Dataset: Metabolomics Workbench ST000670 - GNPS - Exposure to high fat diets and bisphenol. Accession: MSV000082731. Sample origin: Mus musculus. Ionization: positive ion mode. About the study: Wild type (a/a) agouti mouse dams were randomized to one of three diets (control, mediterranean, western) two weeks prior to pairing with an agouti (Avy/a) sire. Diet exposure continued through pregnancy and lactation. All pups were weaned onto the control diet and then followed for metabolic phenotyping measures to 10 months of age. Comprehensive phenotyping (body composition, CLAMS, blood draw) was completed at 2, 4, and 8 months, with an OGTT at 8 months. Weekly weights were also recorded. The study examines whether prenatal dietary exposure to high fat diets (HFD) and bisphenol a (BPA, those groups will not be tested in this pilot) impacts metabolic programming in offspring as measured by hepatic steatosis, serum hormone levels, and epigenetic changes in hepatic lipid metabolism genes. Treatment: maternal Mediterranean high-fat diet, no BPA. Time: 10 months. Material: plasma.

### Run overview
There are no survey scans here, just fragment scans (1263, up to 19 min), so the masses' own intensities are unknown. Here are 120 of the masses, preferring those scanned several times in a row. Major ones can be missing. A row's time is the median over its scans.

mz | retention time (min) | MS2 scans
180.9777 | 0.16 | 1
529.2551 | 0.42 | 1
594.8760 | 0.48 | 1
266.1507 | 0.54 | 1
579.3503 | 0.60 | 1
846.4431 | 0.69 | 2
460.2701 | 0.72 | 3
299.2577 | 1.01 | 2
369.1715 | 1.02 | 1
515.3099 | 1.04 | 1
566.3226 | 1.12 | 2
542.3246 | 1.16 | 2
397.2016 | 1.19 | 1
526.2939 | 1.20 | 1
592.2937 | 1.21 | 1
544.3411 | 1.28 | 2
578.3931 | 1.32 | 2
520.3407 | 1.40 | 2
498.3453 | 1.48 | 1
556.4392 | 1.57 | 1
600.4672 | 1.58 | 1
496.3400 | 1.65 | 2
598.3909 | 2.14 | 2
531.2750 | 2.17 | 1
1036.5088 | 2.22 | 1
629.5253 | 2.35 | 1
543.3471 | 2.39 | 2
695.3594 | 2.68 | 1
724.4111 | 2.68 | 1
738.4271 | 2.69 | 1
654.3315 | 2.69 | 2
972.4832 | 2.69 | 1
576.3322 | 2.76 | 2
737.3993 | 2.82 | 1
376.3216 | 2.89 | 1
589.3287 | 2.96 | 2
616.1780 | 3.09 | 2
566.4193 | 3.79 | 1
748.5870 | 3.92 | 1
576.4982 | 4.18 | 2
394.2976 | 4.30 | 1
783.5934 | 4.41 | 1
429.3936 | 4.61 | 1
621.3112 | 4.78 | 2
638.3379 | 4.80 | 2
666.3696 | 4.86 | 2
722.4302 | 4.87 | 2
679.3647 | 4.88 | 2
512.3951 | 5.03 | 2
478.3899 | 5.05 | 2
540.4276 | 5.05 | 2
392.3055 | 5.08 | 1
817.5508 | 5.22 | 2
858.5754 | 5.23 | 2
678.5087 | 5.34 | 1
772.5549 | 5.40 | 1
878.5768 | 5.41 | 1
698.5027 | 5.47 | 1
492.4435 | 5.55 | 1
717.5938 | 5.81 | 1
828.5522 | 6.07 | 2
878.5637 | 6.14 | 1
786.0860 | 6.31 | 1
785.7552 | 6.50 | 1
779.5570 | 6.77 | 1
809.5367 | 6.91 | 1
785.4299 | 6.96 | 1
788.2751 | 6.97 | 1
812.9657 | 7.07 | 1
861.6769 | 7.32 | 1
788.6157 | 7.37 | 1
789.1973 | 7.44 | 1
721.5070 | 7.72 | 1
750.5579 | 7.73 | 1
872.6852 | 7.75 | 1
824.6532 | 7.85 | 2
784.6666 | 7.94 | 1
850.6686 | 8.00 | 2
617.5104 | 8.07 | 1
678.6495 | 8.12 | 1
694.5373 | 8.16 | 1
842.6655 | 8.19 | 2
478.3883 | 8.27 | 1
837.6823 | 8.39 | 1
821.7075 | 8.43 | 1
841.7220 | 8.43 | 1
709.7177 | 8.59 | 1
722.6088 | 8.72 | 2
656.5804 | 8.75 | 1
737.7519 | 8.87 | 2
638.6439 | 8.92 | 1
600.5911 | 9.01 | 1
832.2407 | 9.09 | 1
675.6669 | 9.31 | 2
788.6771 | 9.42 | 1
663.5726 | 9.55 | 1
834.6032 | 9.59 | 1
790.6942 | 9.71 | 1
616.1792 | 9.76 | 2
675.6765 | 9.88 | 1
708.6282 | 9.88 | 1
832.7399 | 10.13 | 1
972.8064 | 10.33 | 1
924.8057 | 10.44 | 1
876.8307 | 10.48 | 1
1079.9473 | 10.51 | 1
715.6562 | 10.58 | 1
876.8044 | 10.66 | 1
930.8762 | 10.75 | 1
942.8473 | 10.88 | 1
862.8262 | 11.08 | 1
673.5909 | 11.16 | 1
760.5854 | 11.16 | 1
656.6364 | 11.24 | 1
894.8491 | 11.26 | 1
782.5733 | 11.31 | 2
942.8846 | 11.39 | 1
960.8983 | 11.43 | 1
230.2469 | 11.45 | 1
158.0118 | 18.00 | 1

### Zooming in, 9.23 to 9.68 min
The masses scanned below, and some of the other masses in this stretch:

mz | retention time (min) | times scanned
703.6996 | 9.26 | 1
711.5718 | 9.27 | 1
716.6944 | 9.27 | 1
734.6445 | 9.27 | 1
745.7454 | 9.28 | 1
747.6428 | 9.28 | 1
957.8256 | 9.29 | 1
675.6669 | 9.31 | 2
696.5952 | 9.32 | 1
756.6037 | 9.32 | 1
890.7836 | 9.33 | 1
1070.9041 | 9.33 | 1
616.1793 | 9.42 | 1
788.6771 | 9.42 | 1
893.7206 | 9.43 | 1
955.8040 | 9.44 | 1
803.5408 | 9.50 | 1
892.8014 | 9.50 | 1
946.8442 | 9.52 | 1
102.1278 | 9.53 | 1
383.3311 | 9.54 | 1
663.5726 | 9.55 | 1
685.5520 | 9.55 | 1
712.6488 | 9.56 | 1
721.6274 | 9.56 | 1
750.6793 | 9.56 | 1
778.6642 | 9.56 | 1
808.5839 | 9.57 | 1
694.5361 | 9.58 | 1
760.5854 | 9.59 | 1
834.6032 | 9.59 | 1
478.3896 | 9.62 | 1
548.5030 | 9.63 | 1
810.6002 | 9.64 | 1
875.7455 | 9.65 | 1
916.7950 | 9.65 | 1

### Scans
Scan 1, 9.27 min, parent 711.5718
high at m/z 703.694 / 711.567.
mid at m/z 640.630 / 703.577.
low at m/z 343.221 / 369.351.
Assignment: Best ion formula, uncertain: C47H76NaO3+. This scan alone may not settle the call. Some main peaks are unassigned, so the spectrum may be mixed.

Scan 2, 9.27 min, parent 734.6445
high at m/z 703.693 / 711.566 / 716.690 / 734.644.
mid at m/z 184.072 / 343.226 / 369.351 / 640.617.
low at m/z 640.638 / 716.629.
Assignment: Best ion formula, uncertain: C49H84NO3+. This scan alone may not settle the call. Some main peaks are unassigned, so the spectrum may be mixed.

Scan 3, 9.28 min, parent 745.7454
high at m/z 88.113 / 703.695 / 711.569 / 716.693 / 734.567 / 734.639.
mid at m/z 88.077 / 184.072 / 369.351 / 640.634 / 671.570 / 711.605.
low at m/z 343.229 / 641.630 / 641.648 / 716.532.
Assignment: Mass differences fit C3H6 to 703.695. By mass alone: 88.113 C5H14N+, 88.077 C4H10NO+.

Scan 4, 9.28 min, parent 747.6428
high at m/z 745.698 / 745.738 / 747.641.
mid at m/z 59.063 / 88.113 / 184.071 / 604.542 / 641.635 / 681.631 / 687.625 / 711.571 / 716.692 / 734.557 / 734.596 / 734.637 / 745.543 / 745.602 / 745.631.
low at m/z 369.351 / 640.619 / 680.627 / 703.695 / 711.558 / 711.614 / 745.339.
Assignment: Mass differences fit C2H4O2 to 687.625. By mass alone: 88.113 C5H14N+.

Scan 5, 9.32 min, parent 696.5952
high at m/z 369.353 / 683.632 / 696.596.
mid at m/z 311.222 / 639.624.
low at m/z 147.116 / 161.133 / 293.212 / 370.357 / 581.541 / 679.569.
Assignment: Likely the lipid CE 18:3;O2 (C45H74O4, [M+NH4]+).

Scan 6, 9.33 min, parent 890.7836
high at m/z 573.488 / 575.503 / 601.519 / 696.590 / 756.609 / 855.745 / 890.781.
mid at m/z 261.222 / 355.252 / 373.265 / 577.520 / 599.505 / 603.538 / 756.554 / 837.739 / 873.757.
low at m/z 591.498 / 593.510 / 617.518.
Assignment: C55H104NO7+; most likely C55H100O7 as [M+NH4]+. No structure assigned. Likely class: Glycerolipids.

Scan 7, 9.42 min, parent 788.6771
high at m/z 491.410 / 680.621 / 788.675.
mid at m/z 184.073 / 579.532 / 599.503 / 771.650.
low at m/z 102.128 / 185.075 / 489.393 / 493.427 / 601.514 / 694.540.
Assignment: Fragments: 680.621 C42H82NO5+, 599.503 C39H67O4+, 491.410 C31H55O4+. Precursor ion composition C49H90NO6+; no structure assigned.

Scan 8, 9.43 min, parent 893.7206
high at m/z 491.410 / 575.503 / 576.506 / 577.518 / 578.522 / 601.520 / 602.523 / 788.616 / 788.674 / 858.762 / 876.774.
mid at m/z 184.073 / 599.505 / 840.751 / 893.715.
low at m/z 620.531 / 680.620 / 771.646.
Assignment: Best ion formula, uncertain: C55H98NaO7+. Another ion of the same compound would help confirm this.

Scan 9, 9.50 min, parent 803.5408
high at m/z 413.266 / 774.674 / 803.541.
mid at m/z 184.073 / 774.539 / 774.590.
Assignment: Best ion formula, uncertain: C48H76NaO8+. Likely class: Benzene and substituted derivatives.

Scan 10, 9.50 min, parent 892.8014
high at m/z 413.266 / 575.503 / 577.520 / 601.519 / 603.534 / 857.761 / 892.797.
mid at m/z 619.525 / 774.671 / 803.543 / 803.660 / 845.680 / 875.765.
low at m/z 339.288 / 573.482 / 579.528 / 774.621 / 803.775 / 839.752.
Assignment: C55H106NO7+; most likely C55H102O7 as [M+NH4]+. No structure assigned. Likely class: Glycerolipids.

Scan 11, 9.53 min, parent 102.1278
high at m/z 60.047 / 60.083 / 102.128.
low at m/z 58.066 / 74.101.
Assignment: Best ion formula, uncertain: C6H16N+.

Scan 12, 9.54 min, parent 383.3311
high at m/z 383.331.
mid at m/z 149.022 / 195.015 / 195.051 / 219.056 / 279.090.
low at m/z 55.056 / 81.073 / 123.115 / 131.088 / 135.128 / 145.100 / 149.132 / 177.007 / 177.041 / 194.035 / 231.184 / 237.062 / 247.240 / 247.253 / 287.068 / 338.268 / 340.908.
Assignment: Best ion formula, uncertain: C27H43O+. Possibly formed in the source.

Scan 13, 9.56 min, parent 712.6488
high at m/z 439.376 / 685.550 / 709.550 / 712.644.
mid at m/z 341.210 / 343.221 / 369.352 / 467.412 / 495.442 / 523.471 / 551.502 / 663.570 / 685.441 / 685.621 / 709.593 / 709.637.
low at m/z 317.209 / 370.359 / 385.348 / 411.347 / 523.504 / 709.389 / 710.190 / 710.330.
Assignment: Assigned product ions: 551.502 C35H67O4+, 523.471 C33H63O4+, 495.442 C31H59O4+, 467.412 C29H55O4+, 439.376 C27H51O4+, 369.352 C27H45+. Lipid: TG 40:0 (C43H82O6, [M+NH4]+). Sum composition; the individual chains are not resolved.

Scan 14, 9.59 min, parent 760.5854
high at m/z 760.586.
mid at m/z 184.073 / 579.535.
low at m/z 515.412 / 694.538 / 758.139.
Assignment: Assigned product ions: 694.538 C37H77NO8P+, 579.535 C37H71O4+, 184.073 C5H15NO4P+. PC 34:1, C42H82NO8P, [M+H]+; phosphatidylcholine by its class-specific fragments.

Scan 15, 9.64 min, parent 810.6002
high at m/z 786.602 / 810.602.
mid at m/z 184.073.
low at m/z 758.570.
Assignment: phosphatidylcholine; PC 38:4; C46H84NO8P; [M+H]+.

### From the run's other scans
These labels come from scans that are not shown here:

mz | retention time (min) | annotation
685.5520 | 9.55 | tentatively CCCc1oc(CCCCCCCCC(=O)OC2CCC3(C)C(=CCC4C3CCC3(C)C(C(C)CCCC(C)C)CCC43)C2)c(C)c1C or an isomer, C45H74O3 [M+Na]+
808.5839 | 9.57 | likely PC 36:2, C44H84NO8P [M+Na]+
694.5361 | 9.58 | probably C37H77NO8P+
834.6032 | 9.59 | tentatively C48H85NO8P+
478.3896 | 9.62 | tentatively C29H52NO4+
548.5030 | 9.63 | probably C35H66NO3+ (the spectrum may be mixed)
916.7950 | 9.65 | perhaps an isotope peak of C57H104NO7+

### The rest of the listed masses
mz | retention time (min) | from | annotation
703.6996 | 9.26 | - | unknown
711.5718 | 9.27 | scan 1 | tentatively C47H76NaO3+ (the spectrum may be mixed)
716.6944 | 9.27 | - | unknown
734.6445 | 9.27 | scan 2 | tentatively C49H84NO3+ (the spectrum may be mixed)
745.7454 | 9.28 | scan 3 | unknown
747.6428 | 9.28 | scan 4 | unknown
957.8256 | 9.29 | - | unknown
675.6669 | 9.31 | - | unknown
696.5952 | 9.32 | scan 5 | likely CE 18:3;O2, C45H74O4 [M+NH4]+
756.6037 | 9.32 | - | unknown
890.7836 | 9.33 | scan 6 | probably C55H100O7 [M+NH4]+
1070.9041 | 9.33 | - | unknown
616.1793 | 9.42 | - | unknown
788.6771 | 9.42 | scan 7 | C49H90NO6+
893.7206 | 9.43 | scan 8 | tentatively C55H98NaO7+
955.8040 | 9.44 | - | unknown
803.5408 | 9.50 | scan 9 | tentatively C48H76NaO8+
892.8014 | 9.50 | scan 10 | probably C55H102O7 [M+NH4]+
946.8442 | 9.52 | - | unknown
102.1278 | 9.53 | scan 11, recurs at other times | tentatively C6H16N+ (perhaps background, or a peak's tail)
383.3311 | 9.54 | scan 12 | tentatively C27H43O+
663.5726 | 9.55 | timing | probably [M+H]+ of the molecule that gives 685.5520 (C45H74O3)
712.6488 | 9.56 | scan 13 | TG 40:0, C43H82O6 [M+NH4]+
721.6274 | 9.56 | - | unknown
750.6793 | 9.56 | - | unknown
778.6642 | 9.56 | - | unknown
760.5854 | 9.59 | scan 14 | PC 34:1, C42H82NO8P [M+H]+
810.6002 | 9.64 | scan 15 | PC 38:4, C46H84NO8P [M+H]+
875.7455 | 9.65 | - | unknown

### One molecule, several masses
- At 9.55 min, 2 masses probably come from one molecule, tentatively CCCc1oc(CCCCCCCCC(=O)OC2CCC3(C)C(=CCC4C3CCC3(C)C(C(C)CCCC(C)C)CCC43)C2)c(C)c1C or an isomer (C45H74O3): 685.5520 [M+Na]+ and 663.5726 [M+H]+.